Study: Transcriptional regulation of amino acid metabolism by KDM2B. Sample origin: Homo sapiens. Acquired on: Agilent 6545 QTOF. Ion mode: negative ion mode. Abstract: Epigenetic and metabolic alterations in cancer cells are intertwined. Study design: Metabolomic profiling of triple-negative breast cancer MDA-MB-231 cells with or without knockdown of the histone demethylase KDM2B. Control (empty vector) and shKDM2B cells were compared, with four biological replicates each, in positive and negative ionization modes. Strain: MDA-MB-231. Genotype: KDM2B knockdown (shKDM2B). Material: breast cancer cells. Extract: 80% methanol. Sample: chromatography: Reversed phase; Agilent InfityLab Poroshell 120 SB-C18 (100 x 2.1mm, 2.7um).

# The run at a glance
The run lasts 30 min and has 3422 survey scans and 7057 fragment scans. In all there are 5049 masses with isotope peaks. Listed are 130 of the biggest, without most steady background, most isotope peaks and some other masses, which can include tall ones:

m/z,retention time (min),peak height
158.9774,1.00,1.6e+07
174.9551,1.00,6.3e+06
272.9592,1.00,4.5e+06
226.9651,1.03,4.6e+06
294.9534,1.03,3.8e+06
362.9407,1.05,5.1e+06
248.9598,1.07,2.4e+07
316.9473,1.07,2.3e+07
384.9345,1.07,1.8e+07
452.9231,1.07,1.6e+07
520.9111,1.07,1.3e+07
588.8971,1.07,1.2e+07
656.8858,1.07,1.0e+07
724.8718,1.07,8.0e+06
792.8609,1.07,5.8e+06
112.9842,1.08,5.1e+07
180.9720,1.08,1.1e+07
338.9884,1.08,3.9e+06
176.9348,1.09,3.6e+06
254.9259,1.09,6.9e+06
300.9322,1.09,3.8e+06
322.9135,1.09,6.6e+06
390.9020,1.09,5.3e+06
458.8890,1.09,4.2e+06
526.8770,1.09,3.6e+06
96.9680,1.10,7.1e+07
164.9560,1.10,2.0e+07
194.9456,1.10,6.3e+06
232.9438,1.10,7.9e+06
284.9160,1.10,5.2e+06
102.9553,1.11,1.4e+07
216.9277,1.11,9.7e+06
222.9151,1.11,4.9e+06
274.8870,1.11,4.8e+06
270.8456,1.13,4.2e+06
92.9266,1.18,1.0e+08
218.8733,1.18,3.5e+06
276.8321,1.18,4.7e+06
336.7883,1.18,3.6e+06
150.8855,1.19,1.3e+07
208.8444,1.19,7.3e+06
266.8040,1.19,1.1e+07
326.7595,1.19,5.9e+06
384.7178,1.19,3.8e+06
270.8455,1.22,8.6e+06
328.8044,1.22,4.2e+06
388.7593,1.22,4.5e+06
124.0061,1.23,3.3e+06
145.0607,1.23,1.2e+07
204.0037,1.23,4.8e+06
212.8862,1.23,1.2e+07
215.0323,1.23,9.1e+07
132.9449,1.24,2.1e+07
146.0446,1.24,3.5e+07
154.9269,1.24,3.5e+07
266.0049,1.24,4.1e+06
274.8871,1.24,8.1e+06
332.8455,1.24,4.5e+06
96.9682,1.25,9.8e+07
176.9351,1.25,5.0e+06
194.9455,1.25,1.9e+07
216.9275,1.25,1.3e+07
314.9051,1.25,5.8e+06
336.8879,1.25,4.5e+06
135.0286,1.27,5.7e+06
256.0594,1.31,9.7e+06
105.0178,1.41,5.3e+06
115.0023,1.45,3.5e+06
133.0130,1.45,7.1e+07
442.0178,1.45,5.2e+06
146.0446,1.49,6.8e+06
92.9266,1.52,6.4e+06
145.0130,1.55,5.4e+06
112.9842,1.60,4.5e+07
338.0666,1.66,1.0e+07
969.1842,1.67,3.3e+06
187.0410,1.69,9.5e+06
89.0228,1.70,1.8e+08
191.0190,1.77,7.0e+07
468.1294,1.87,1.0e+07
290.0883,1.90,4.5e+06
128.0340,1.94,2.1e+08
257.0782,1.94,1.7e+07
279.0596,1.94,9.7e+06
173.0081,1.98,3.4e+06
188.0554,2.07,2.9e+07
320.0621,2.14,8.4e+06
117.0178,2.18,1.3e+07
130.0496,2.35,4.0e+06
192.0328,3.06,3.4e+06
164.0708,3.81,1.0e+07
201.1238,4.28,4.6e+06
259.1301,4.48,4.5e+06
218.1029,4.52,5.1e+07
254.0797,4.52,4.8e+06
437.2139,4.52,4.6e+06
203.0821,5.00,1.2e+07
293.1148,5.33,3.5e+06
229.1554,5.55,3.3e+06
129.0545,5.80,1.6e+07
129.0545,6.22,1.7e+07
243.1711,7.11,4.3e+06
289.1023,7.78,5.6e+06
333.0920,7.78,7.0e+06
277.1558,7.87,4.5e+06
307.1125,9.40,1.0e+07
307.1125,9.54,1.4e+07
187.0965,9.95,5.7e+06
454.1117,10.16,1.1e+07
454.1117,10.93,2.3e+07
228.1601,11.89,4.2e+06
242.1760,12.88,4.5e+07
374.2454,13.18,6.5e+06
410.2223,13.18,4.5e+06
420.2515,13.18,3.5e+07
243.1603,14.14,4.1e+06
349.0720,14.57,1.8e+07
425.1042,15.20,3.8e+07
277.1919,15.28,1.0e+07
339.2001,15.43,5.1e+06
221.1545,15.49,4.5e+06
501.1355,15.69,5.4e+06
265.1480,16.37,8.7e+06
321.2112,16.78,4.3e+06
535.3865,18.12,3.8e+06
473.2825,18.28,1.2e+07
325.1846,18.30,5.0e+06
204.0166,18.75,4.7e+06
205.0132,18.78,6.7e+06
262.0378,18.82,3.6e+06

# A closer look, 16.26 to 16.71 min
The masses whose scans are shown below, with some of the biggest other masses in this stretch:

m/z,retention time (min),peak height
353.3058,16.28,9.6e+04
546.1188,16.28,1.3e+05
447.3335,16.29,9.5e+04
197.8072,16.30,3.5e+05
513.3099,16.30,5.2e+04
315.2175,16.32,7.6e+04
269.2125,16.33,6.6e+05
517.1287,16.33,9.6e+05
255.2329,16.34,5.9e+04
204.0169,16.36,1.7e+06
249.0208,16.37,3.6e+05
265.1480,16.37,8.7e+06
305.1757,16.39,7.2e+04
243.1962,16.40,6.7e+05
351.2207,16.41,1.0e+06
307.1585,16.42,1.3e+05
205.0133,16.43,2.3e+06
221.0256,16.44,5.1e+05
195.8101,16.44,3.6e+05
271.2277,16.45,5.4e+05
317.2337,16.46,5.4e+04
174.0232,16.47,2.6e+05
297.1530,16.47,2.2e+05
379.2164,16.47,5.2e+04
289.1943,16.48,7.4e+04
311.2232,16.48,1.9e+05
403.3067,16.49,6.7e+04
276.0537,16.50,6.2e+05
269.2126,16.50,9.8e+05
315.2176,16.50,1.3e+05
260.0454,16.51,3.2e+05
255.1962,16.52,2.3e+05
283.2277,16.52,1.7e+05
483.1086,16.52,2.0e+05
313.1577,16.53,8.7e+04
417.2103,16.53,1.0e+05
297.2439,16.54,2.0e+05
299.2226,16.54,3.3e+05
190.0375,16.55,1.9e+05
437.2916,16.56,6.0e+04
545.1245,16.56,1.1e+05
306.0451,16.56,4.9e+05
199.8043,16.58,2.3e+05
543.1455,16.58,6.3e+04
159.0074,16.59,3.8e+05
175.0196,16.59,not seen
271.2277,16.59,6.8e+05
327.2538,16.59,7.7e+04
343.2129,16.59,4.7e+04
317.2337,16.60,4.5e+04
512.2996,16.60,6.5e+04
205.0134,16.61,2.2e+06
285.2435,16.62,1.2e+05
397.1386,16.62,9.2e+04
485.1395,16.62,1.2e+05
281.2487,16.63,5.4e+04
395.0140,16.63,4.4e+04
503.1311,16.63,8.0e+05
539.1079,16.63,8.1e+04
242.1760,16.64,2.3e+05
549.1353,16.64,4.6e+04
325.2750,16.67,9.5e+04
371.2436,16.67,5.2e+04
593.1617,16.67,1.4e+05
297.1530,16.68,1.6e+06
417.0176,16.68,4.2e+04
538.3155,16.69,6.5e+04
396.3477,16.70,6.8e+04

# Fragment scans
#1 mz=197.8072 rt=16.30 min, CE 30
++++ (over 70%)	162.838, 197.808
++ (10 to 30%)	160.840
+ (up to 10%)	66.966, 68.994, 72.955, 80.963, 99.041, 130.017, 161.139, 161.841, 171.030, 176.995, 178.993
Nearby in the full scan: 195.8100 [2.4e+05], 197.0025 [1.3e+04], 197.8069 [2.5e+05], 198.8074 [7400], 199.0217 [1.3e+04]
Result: Likely inorganic or metal-containing ion. (p = 0.80)

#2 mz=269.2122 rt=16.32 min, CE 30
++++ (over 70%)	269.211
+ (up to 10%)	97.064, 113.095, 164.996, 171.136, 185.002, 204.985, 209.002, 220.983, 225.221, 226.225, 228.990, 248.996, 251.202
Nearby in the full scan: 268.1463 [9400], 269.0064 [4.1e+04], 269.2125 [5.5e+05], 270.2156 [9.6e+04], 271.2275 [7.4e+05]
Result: Likely formula C16H30O3 ([M-H]-, ion C16H29O3-). (p = 0.95). Likely class: Fatty Acyls.
Assigned peaks: 97.064 C6H9O- loss of C10H20O2; 113.095 C7H13O- loss of C9H16O2; 225.221 C15H29O- loss of CO2; 269.211 precursor
Candidates for C16H30O3 [M-H]-, with the chance of each: 0.41 7-Keto palmitic acid, CCCCCCCCCC(=O)CCCCCC(=O)O; 0.08 11-Oxohexadecanoic acid, CCCCCC(=O)CCCCCCCCCC(=O)O; 0.05 15-oxo-hexadecanoic acid, CC(=O)CCCCCCCCCCCCCC(=O)O; 0.03 4-keto palmitic acid, CCCCCCCCCCCCC(=O)CCC(=O)O; 0.43 not listed

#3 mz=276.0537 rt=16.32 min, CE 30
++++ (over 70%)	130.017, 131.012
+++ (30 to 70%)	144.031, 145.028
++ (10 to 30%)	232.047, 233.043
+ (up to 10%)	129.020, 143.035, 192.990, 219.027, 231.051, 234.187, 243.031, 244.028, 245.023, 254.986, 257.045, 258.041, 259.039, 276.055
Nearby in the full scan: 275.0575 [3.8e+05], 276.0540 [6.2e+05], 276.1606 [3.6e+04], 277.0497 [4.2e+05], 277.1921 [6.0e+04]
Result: Formula candidates: C13H11ClN3O2- 0.29. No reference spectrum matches.

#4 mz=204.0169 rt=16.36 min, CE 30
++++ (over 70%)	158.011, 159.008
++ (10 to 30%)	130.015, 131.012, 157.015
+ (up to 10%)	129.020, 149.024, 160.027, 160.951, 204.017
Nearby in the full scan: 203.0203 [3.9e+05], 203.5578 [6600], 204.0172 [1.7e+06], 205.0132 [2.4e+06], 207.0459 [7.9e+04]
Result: Neutral losses: CH2O2 to 158.011, C2H2O3 to 130.015. No formula scored well. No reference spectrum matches.

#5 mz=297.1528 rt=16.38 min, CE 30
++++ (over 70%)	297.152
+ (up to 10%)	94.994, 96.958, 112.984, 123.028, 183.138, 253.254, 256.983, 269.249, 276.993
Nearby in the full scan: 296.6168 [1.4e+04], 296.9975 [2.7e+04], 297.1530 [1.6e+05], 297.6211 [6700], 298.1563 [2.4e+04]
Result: Best ion formula, uncertain: C16H25O3S-. This scan alone may not settle the call.

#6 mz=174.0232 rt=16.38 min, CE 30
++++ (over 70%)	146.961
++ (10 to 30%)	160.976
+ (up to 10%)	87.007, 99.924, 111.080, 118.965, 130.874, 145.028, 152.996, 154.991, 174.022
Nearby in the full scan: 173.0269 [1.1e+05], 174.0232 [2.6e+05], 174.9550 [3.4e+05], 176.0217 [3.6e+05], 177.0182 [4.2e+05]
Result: Likely inorganic or metal-containing ion. (p = 0.80)

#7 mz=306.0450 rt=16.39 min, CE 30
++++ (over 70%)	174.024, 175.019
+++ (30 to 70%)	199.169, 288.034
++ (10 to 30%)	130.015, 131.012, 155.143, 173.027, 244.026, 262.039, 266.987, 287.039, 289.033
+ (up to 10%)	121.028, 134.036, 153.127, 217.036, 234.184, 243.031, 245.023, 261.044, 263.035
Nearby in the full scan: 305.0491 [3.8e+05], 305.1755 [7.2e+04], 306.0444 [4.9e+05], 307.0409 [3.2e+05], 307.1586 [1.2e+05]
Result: No formula scored well. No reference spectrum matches.

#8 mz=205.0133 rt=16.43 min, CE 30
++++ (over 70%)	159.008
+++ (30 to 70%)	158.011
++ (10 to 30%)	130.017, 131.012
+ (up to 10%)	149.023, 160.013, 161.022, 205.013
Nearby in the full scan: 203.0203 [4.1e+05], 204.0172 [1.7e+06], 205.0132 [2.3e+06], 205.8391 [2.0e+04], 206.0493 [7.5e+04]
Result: Best ion formula, uncertain: C10H5O5-. This ion alone may not settle the call. (p = 0.63)

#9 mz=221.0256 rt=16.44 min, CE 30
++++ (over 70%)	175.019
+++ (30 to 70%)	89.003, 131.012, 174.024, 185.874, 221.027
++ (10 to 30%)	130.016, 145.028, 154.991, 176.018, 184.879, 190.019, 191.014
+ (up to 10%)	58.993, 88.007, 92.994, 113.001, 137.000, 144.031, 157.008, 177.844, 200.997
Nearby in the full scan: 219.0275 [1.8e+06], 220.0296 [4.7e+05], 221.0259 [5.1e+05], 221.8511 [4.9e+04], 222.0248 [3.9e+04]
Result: Neutral losses: CH2O to 191.014, CH2O2 to 175.019. No formula scored well. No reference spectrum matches.

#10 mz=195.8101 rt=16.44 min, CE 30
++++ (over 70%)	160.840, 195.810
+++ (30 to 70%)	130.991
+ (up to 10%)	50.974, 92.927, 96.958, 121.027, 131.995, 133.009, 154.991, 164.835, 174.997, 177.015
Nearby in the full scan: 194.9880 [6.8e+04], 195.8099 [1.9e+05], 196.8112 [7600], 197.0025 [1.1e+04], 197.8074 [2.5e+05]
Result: Likely inorganic or metal-containing ion. This scan alone may not settle the call. (p = 0.78)

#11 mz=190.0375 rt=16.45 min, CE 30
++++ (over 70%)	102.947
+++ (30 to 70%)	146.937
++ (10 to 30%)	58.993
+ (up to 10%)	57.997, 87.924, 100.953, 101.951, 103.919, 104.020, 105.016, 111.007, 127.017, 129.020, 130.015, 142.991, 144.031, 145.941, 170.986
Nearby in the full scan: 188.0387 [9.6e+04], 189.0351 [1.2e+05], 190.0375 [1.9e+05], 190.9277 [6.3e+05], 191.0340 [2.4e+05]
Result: Likely inorganic or metal-containing ion. (p = 0.80)

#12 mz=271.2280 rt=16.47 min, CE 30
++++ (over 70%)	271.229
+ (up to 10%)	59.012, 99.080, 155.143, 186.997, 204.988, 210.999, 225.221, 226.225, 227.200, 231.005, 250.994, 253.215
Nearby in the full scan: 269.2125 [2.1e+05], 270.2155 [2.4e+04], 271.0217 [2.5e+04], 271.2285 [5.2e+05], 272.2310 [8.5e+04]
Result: Neutral losses: H2O to 253.215, CH2O2 to 225.221. No formula scored well. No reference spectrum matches.

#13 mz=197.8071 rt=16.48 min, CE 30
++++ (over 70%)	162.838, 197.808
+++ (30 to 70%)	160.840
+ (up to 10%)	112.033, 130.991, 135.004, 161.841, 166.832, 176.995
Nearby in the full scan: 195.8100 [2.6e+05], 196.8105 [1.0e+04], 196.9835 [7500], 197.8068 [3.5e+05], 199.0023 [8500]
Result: Likely inorganic or metal-containing ion. This scan alone may not settle the call. (p = 0.78)

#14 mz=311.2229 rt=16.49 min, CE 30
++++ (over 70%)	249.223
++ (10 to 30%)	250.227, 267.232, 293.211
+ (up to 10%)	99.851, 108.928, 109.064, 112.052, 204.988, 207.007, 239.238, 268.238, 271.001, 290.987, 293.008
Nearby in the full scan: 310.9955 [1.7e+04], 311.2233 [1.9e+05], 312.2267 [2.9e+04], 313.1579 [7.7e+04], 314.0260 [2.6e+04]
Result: Neutral losses: H2O to 293.211, CO2 to 267.232. No formula scored well. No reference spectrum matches.

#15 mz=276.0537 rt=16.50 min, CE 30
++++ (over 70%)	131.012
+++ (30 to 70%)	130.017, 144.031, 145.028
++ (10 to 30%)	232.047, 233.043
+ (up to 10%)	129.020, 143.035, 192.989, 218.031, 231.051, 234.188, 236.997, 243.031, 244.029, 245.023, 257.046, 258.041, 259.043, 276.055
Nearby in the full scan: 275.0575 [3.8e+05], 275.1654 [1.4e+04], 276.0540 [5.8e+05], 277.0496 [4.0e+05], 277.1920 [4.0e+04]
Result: Formula candidates: C13H11ClN3O2- 0.29. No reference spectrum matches.

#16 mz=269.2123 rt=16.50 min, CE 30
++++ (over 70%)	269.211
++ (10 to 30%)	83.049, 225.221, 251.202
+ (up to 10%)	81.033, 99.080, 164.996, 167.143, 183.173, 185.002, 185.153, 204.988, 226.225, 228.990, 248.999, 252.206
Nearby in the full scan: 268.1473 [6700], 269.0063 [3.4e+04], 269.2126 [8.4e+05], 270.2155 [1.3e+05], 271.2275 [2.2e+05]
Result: The ion is C16H29O3-. (p = 1.00). Likely class: Fatty Acyls.
Assigned peaks: 81.033 C5H5O- loss of C11H24O2; 83.049 C5H7O- loss of C11H22O2; 99.080 C6H11O- loss of C10H18O2; 185.153 C11H21O2- loss of C5H8O; 225.221 C15H29O- loss of CO2; 269.211 precursor

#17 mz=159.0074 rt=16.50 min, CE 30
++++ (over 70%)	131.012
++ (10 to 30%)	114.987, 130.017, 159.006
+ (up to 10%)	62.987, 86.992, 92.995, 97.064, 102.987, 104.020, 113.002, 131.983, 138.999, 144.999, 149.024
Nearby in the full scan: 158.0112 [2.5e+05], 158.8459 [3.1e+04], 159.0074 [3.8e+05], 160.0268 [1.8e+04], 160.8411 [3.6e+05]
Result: Likely formula C9H4O3 ([M-H]-, ion C9H3O3-). (p = 0.84)

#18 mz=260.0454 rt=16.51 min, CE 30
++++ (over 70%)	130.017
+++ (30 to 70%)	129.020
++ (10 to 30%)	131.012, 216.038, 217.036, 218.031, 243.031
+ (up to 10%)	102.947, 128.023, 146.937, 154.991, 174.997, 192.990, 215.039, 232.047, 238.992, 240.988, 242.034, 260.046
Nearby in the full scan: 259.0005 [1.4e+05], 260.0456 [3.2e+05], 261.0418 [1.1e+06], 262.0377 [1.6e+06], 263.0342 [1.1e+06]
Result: No formula scored well. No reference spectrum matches.

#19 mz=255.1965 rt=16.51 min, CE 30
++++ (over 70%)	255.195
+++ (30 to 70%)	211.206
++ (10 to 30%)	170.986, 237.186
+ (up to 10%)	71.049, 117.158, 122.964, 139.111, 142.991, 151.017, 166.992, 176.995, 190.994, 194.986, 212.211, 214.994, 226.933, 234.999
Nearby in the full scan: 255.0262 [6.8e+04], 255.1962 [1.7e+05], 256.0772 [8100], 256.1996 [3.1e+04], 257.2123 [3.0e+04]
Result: Likely formula C15H28O3 ([M-H]-, ion C15H27O3-). (p = 0.97).
Assigned peaks: 211.206 C14H27O- loss of CO2; 255.195 precursor
Candidates for C15H28O3 [M-H]-, with the chance of each: 0.17 4-oxo-pentadecanoic acid, CCCCCCCCCCCC(=O)CCC(=O)O; 0.13 13-oxopentadecanoic acid, CCC(=O)CCCCCCCCCCCC(=O)O; 0.04 3,7,11-trimethyl-10-oxododecanoic acid, CC(CCCC(C)CC(=O)O)CCC(=O)C(C)C; 0.03 14-keto pentadecanoic acid, CC(=O)CCCCCCCCCCCCC(=O)O; 0.63 not listed

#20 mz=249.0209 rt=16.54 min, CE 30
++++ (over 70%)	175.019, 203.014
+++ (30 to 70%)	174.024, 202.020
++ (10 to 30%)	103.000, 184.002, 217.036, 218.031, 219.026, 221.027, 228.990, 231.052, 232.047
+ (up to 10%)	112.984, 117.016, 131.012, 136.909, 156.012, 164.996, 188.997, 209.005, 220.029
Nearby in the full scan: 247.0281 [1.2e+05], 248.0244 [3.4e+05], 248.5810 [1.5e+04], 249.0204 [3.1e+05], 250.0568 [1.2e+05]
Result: Neutral losses: CH2O2 to 203.014, C2H2O3 to 175.019. No formula scored well. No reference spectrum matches.

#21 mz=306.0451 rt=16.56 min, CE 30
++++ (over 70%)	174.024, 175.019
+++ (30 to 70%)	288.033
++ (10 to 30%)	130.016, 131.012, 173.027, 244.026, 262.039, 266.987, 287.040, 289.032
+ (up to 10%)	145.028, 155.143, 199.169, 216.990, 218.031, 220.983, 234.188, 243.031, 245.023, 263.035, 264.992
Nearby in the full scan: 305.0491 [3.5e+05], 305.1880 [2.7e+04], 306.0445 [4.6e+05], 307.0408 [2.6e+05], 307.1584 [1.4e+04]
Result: Neutral losses: H2O to 288.033. No formula scored well. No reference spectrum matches.

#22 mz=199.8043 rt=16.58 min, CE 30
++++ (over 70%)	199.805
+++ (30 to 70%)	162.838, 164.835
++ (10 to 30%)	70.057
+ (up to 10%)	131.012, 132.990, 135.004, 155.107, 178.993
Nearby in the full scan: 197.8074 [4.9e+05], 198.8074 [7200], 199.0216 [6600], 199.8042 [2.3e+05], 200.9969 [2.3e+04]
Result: Likely inorganic or metal-containing ion. This scan alone may not settle the call. (p = 0.78)

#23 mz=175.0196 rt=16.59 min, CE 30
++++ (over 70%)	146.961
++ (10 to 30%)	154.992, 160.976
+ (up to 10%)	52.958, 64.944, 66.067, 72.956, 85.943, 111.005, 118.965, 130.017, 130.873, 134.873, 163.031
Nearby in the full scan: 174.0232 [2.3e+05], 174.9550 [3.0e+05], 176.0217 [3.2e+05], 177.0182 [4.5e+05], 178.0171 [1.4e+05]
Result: Likely inorganic or metal-containing ion. (p = 0.80)

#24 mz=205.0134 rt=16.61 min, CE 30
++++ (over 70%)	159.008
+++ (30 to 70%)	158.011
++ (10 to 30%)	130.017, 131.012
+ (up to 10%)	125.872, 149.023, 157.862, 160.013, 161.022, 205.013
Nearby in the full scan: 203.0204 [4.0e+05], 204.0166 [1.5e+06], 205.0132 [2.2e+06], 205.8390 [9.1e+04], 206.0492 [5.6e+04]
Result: Best ion formula, uncertain: C10H5O5-. This ion alone may not settle the call. (p = 0.64)

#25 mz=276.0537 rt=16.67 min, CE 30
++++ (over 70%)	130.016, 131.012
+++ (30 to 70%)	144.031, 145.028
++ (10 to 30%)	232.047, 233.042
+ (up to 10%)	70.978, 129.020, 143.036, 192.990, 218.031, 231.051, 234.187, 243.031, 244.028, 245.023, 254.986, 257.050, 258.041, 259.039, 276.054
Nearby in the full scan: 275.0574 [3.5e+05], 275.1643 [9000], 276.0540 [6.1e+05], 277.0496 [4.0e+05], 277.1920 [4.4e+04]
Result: Formula candidates: C13H11ClN3O2- 0.30. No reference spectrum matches.

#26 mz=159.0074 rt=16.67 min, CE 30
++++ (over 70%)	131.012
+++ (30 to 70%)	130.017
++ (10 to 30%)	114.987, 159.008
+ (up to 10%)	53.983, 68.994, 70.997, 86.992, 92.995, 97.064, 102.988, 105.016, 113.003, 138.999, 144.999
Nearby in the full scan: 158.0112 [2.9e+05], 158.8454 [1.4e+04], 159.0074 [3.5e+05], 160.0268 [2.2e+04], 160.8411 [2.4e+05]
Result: Likely formula C9H4O3 ([M-H]-, ion C9H3O3-). (p = 0.84)

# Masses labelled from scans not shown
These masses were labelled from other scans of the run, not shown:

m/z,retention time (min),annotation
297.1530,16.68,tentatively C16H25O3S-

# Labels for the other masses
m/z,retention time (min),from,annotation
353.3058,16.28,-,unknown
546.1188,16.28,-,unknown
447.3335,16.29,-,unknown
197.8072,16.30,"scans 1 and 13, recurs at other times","probably an inorganic or metal-containing ion (perhaps background, or a peak's tail)"
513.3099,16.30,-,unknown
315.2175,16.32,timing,probably [M+HCOO]- of the molecule that gives 269.2125 (C16H30O3)
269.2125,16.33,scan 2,probably C16H30O3 [M-H]-
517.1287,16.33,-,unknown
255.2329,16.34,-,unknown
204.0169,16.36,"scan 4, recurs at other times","unknown (perhaps background, or a peak's tail)"
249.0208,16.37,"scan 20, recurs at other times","unknown (perhaps background, or a peak's tail)"
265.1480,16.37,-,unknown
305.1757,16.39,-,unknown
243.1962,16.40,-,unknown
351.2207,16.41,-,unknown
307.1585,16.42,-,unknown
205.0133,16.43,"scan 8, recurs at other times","tentatively C10H5O5- (perhaps background, or a peak's tail)"
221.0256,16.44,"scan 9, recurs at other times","unknown (perhaps background, or a peak's tail)"
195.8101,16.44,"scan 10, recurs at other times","probably an inorganic or metal-containing ion (perhaps background, or a peak's tail)"
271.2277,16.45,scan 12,unknown
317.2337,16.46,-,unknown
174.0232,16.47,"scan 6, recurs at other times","probably an inorganic or metal-containing ion (perhaps background, or a peak's tail)"
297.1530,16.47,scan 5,tentatively C16H25O3S-
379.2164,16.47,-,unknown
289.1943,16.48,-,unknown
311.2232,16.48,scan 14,unknown
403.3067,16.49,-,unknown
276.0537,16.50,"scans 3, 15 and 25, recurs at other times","unknown (perhaps background, or a peak's tail)"
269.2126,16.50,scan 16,C16H29O3-
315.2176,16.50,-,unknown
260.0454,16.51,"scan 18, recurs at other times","unknown (perhaps background, or a peak's tail)"
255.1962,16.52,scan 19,probably C15H28O3 [M-H]-
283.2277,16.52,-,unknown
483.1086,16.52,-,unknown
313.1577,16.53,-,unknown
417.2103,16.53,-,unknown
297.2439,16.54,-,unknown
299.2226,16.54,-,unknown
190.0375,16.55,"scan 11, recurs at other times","probably an inorganic or metal-containing ion (perhaps background, or a peak's tail)"
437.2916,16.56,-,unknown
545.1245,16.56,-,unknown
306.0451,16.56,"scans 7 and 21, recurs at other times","unknown (perhaps background, or a peak's tail)"
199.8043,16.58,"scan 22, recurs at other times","probably an inorganic or metal-containing ion (perhaps background, or a peak's tail)"
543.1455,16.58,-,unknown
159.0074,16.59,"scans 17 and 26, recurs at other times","probably C9H4O3 [M-H]- (perhaps background, or a peak's tail)"
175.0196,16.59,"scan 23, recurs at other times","probably an inorganic or metal-containing ion (not in the survey scan, so doubtful) (perhaps background, or a peak's tail)"
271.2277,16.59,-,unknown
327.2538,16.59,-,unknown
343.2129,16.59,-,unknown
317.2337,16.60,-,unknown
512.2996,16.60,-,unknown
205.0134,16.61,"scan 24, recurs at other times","tentatively C10H5O5- (perhaps background, or a peak's tail)"
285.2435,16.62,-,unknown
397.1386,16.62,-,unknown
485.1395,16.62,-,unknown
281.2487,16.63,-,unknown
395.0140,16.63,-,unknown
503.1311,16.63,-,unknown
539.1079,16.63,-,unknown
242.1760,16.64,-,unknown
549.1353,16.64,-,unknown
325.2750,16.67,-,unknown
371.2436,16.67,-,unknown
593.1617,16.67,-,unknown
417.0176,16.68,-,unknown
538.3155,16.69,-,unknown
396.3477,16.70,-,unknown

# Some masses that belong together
- At 16.33 min, 2 masses probably come from one molecule, C16H30O3: 269.2125 [M-H]- and 315.2175 [M+HCOO]-.